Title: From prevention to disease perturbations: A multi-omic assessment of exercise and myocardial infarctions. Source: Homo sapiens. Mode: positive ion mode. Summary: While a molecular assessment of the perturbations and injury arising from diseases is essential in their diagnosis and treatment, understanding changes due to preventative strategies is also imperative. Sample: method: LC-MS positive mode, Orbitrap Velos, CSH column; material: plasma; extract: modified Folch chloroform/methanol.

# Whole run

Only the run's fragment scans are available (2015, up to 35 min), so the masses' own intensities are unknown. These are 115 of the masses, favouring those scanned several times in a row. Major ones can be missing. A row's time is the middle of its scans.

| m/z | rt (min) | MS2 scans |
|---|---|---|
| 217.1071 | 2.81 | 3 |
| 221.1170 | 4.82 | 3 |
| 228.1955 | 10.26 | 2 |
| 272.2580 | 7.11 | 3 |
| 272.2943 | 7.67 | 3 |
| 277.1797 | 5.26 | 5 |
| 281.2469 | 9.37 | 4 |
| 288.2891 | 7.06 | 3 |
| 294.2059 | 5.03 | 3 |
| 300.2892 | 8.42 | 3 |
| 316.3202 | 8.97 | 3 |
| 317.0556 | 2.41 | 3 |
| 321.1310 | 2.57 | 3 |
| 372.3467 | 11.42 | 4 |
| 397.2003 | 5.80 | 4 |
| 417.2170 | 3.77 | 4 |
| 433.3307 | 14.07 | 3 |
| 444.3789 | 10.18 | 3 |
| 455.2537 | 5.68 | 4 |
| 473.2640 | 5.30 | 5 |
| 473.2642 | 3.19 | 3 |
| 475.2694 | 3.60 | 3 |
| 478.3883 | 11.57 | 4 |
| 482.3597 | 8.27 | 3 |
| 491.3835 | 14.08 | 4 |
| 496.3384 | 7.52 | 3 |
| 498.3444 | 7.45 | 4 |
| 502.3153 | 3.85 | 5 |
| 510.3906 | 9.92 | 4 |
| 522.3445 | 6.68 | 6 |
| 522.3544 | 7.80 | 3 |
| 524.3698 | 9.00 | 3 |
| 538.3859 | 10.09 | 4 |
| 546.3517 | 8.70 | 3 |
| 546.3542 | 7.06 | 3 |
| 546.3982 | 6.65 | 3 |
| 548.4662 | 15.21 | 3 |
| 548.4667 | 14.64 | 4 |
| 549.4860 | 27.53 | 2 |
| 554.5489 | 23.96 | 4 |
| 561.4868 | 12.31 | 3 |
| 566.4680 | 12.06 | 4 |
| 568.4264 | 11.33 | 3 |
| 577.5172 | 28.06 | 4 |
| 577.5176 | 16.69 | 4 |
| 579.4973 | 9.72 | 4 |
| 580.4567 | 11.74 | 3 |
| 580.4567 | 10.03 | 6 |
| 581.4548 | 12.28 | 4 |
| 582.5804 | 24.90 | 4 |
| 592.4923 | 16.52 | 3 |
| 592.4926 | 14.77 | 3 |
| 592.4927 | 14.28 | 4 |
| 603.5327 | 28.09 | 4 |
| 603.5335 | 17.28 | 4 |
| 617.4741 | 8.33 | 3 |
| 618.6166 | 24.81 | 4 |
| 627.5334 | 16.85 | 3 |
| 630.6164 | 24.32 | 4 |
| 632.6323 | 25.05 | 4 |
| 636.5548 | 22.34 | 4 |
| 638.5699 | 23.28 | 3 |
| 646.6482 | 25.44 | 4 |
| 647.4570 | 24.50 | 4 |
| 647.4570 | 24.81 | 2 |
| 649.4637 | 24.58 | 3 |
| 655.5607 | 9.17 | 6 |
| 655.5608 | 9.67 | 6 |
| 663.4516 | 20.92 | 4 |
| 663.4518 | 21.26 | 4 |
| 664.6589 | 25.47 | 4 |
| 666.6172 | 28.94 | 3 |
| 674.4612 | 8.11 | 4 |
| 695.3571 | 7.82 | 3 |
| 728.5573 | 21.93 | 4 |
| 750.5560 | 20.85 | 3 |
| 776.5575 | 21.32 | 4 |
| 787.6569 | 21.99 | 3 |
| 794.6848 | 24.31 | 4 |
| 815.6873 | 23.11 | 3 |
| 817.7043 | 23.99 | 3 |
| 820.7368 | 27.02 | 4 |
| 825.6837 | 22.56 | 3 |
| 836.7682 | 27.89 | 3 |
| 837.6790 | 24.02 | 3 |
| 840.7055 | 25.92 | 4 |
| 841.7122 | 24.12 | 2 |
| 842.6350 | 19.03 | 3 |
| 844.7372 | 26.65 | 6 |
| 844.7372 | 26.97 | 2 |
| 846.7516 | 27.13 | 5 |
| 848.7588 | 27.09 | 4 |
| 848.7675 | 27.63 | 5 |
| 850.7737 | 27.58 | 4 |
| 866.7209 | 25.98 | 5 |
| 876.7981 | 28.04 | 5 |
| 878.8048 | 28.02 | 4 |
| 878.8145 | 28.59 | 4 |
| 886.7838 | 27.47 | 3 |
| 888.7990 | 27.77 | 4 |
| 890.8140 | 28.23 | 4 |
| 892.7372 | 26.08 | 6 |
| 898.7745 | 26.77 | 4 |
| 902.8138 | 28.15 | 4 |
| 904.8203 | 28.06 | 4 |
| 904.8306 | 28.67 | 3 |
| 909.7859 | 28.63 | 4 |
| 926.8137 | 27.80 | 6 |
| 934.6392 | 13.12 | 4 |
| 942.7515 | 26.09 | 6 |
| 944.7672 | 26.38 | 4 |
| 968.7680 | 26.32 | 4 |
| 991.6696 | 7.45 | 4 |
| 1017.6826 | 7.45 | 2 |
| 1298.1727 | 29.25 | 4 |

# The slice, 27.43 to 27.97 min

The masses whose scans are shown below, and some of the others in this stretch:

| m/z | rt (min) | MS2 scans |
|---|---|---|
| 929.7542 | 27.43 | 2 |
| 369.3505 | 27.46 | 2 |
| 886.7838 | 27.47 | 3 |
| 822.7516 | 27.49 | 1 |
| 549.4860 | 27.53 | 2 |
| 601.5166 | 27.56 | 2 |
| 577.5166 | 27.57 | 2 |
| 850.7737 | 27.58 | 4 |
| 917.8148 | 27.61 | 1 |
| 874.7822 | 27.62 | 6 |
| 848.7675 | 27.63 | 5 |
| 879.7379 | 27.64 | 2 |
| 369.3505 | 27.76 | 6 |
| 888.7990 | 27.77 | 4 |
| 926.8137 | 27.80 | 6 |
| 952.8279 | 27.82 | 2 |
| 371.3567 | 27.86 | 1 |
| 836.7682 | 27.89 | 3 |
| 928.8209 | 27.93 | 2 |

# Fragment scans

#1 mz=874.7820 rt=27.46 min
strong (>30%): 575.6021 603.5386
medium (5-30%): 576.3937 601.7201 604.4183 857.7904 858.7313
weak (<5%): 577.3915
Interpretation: Best ion formula, uncertain: C55H104NO6+. This scan alone may not settle the call.

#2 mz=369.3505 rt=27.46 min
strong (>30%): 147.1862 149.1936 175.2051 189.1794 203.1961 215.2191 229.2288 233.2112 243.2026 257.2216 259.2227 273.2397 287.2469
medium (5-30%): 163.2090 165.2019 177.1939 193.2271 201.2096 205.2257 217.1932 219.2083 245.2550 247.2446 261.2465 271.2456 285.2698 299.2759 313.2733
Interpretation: Best ion formula, uncertain: C27H45+. This scan alone may not settle the call. Much of the strong signal is not assigned to this ion.

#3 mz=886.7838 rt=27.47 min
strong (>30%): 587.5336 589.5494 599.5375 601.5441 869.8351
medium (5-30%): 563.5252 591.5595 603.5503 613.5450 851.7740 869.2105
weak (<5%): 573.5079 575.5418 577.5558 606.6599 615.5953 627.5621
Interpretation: Best ion formula, uncertain: C56H104NO6+. Much of the strong signal is not assigned to this ion.

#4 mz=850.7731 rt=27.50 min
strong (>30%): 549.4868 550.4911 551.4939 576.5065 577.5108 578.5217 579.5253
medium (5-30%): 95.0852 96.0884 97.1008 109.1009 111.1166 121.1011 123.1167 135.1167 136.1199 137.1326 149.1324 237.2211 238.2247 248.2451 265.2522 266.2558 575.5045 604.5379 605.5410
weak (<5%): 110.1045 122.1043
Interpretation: The ion is C53H102NO6+. What was isolated is the M+2 isotope of that ion.

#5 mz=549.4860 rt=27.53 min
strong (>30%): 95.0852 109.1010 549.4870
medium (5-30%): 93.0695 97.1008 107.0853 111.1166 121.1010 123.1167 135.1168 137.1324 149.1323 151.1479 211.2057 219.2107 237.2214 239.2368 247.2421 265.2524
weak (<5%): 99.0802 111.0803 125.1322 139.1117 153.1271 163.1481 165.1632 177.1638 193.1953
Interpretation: The ion is C35H65O4+. (p = 0.99). Class: Glycerolipids.
Peak formulas, by exact mass:
549.4870 C35H65O4+ precursor
265.2524 C18H33O+
247.2421 C18H31+
239.2368 C16H31O+
237.2214 C16H29O+
219.2107 C16H27+
211.2057 C14H27O+
165.1632 C12H21+
163.1481 C12H19+
153.1271 C10H17O+
151.1479 C11H19+
149.1323 C11H17+
139.1117 C9H15O+
137.1324 C10H17+
135.1168 C10H15+
125.1322 C9H17+
123.1167 C9H15+
121.1010 C9H13+
111.1166 C8H15+
111.0803 C7H11O+
109.1010 C8H13+
107.0853 C8H11+
97.1008 C7H13+
95.0852 C7H11+
93.0695 C7H9+

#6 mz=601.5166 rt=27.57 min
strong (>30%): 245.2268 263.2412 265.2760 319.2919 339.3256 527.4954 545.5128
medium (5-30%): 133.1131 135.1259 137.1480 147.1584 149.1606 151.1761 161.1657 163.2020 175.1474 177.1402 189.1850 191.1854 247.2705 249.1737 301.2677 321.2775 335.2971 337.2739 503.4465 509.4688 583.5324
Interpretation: Best ion formula, uncertain: C39H69O4+. Much of the strong signal is not assigned to this ion.

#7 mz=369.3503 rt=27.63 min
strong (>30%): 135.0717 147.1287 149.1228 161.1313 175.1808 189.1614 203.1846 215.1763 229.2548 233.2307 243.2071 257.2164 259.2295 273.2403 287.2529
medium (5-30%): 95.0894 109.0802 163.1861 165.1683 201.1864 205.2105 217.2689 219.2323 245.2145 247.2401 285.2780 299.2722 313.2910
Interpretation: Best ion formula, uncertain: C27H45+. This scan alone may not settle the call. Much of the strong signal is not assigned to this ion.

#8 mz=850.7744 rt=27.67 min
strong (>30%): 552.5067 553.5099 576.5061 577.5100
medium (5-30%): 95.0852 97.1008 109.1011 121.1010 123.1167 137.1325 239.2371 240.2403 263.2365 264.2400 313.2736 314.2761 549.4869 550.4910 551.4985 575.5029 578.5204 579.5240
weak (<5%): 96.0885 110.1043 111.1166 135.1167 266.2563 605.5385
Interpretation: The ion is C53H102NO6+. What was isolated is the M+2 isotope of that ion.

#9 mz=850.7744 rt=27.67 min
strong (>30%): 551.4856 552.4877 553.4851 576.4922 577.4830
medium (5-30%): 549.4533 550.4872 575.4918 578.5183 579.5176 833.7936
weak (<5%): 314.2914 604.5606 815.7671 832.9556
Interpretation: The ion is C53H102NO6+. What was isolated is the M+2 isotope of that ion.

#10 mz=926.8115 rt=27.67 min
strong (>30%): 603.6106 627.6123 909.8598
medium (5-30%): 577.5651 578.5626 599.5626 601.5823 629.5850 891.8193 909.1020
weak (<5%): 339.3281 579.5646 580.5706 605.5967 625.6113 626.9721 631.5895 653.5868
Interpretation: The ion is C59H108NO6+. This scan alone may not settle the call.

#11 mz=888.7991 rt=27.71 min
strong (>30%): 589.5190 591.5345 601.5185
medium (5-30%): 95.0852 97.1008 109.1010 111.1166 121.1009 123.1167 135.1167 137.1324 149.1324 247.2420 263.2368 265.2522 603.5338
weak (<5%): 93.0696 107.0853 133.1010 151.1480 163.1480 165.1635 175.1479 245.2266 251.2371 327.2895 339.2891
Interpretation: [M+NH4]+ of TG 53:3, C56H102O6 (rule-based lipid annotation).
Peak formulas, by exact mass:
603.5338 C39H71O4+
601.5185 C39H69O4+
591.5345 C38H71O4+
589.5190 C38H69O4+
339.2891 C21H39O3+
265.2522 C18H33O+
263.2368 C18H31O+
247.2420 C18H31+
149.1324 C11H17+
137.1324 C10H17+
135.1167 C10H15+
123.1167 C9H15+
121.1009 C9H13+
111.1166 C8H15+
109.1010 C8H13+
97.1008 C7H13+
95.0852 C7H11+

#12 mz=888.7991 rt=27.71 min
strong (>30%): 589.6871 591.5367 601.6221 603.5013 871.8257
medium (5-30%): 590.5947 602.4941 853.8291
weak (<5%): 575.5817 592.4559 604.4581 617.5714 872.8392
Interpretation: Best ion formula, uncertain: C56H106NO6+.

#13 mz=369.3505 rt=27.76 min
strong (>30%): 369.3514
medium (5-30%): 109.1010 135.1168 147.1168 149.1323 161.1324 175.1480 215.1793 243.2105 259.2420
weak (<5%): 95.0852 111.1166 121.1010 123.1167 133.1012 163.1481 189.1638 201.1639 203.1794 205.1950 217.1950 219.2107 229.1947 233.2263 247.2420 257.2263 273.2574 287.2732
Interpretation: The ion is C27H45+. (p = 1.00). Class: Steroids and steroid derivatives.
Peak formulas, by exact mass:
369.3514 C27H45+ precursor
287.2732 C21H35+ (loss of C6H10)
273.2574 C20H33+ (loss of C7H12)
259.2420 C19H31+
257.2263 C19H29+
247.2420 C18H31+
243.2105 C18H27+
233.2263 C17H29+
229.1947 C17H25+
219.2107 C16H27+
217.1950 C16H25+
215.1793 C16H23+
205.1950 C15H25+
203.1794 C15H23+
201.1639 C15H21+
189.1638 C14H21+
175.1480 C13H19+
163.1481 C12H19+
161.1324 C12H17+
149.1323 C11H17+
147.1168 C11H15+
135.1168 C10H15+
133.1012 C10H13+
123.1167 C9H15+
121.1010 C9H13+
111.1166 C8H15+
109.1010 C8H13+
95.0852 C7H11+

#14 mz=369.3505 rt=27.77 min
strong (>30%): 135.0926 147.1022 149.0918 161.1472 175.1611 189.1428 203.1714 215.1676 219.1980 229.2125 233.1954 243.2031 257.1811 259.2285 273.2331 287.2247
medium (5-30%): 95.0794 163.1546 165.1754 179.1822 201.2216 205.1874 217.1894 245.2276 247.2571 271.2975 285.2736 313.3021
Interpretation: Best ion formula, uncertain: C27H45+. This scan alone may not settle the call. Much of the strong signal is not assigned to this ion.

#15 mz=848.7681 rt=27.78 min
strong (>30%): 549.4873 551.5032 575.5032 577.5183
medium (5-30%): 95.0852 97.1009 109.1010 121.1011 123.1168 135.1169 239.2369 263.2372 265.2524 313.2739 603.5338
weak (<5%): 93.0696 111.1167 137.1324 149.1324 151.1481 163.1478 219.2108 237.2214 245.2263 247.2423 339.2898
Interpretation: [M+NH4]+ of TG 50:2, C53H98O6 (rule-based lipid annotation).
Peak formulas, by exact mass:
603.5338 C39H71O4+
577.5183 C37H69O4+
575.5032 C37H67O4+
551.5032 C35H67O4+
549.4873 C35H65O4+
313.2739 C19H37O3+
265.2524 C18H33O+
263.2372 C18H31O+
239.2369 C16H31O+
137.1324 C10H17+
135.1169 C10H15+
123.1168 C9H15+
121.1011 C9H13+
109.1010 C8H13+
97.1009 C7H13+
95.0852 C7H11+

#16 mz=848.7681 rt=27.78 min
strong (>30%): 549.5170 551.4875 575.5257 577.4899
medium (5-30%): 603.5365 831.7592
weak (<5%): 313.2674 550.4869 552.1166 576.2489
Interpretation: The ion is C53H102NO6+. This scan alone may not settle the call.

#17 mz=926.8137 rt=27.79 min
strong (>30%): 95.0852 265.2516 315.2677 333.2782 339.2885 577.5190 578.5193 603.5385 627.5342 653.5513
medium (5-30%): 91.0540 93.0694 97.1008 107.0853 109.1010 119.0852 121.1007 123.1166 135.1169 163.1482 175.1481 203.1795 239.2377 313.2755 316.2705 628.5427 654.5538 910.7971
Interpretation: Level 3: TG 56:5 | C59H104O6 | [M+NH4]+.
Peak formulas, by exact mass:
910.7971 C59H106O6+•
653.5513 C43H73O4+
628.5427 C41H72O4+•
627.5342 C41H71O4+
577.5190 C37H69O4+
339.2885 C21H39O3+
333.2782 C22H37O2+
315.2677 C22H35O+
313.2755 C22H35N+•
265.2516 C18H33O+
239.2377 C16H31O+
203.1795 C15H23+
175.1481 C13H19+
163.1482 C12H19+
135.1169 C10H15+
123.1166 C9H15+
121.1007 C9H13+
119.0852 C9H11+
109.1010 C8H13+
107.0853 C8H11+
97.1008 C7H13+
95.0852 C7H11+
93.0694 C7H9+
91.0540 C7H7+

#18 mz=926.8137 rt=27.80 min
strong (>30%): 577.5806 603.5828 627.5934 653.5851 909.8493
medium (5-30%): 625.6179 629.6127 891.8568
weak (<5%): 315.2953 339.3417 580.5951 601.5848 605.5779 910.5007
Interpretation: Best ion formula, uncertain: C59H108NO6+. This scan alone may not settle the call.

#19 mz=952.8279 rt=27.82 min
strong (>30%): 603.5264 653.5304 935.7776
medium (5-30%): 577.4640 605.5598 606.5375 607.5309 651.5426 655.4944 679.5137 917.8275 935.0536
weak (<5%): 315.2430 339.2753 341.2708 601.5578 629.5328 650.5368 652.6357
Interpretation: Best ion formula, uncertain: C61H110NO6+. Much of the strong signal is not assigned to this ion.

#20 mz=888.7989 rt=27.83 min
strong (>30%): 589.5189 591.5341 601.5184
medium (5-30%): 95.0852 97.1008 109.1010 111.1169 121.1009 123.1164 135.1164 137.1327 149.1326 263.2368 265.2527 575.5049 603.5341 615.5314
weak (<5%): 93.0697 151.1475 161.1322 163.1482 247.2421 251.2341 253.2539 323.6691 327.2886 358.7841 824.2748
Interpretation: Level 3: TG 53:3 | C56H102O6 | [M+NH4]+.
Peak formulas, by exact mass:
603.5341 C39H71O4+
601.5184 C39H69O4+
591.5341 C38H71O4+
589.5189 C38H69O4+
575.5049 C37H67O4+
265.2527 C18H33O+
263.2368 C18H31O+
247.2421 C18H31+
149.1326 C11H17+
137.1327 C10H17+
135.1164 C10H15+
123.1164 C9H15+
121.1009 C9H13+
111.1169 C8H15+
109.1010 C8H13+
97.1008 C7H13+
95.0852 C7H11+
93.0697 C7H9+

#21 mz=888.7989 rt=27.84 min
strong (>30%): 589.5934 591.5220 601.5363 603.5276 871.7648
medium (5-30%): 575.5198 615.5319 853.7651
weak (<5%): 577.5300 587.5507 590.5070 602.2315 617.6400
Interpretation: The ion is C56H106NO6+. (p = 0.97). Class: Glycerolipids.
Peak formulas, by exact mass:
853.7651 C56H101O5+ (loss of H2O + NH3)
615.5319 C40H71O4+
591.5220 C37H69NO4+•
589.5934 C40H77O2+

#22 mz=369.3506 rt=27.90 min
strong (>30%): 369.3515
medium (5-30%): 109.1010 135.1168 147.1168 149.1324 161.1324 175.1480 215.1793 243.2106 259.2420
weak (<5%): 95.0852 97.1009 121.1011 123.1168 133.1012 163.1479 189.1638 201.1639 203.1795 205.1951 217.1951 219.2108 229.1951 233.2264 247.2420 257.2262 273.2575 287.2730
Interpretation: The ion is C27H45+. (p = 1.00).
Peak formulas, by exact mass:
369.3515 C27H45+ precursor
287.2730 C21H35+ (loss of C6H10)
273.2575 C20H33+ (loss of C7H12)
259.2420 C19H31+
257.2262 C19H29+
247.2420 C18H31+
243.2106 C18H27+
233.2264 C17H29+
229.1951 C17H25+
219.2108 C16H27+
217.1951 C16H25+
215.1793 C16H23+
205.1951 C15H25+
203.1795 C15H23+
201.1639 C15H21+
189.1638 C14H21+
175.1480 C13H19+
163.1479 C12H19+
161.1324 C12H17+
149.1324 C11H17+
147.1168 C11H15+
135.1168 C10H15+
133.1012 C10H13+
123.1168 C9H15+
121.1011 C9H13+
109.1010 C8H13+
97.1009 C7H13+
95.0852 C7H11+

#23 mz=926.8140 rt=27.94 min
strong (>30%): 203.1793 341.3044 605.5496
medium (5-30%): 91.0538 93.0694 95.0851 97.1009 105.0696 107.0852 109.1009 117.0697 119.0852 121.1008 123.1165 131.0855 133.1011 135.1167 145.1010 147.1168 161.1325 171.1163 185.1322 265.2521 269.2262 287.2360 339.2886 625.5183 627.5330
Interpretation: Level 3: TG 56:5 | C59H104O6 | [M+NH4]+.
Peak formulas, by exact mass:
627.5330 C41H71O4+
625.5183 C41H69O4+
605.5496 C39H73O4+
341.3044 C21H41O3+
339.2886 C21H39O3+
287.2360 C20H31O+
269.2262 C20H29+
265.2521 C18H33O+
203.1793 C15H23+
185.1322 C14H17+
171.1163 C13H15+
161.1325 C12H17+
147.1168 C11H15+
145.1010 C11H13+
135.1167 C10H15+
133.1011 C10H13+
131.0855 C10H11+
123.1165 C9H15+
121.1008 C9H13+
119.0852 C9H11+
117.0697 C9H9+
109.1009 C8H13+
107.0852 C8H11+
105.0696 C8H9+
97.1009 C7H13+
95.0851 C7H11+
93.0694 C7H9+
91.0538 C7H7+

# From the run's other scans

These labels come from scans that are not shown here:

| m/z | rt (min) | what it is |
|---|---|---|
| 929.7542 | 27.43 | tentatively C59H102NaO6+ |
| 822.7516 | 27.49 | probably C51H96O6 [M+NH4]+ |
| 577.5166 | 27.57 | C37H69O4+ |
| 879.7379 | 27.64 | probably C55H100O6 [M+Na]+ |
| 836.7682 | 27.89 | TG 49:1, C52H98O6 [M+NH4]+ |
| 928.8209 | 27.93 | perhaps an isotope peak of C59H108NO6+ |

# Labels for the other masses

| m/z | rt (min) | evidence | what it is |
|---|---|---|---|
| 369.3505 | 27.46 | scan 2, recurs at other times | tentatively C27H45+ (the spectrum may be mixed) (perhaps background, or a peak's tail) |
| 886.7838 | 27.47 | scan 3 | tentatively C56H104NO6+ (the spectrum may be mixed) |
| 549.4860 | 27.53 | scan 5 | C35H65O4+ |
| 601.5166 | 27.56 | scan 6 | tentatively C39H69O4+ (the spectrum may be mixed) |
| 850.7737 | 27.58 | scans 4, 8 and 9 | perhaps an isotope peak of C53H102NO6+ |
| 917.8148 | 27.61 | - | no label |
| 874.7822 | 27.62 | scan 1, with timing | probably [M+NH4]+ of the molecule that gives 879.7379 (C55H100O6) |
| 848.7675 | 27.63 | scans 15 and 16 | TG 50:2, C53H98O6 [M+NH4]+ |
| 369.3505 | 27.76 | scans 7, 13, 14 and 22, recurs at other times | tentatively C27H45+ (the spectrum may be mixed) (perhaps background, or a peak's tail) |
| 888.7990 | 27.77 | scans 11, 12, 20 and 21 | TG 53:3, C56H102O6 [M+NH4]+ |
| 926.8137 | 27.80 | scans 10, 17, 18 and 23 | TG 56:5, C59H104O6 [M+NH4]+ |
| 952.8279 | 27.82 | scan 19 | tentatively C61H110NO6+ (the spectrum may be mixed) |
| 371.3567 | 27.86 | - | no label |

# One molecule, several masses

- At 27.64 min, 2 masses probably come from one molecule, C55H100O6: 879.7379 [M+Na]+ and 874.7822 [M+NH4]+.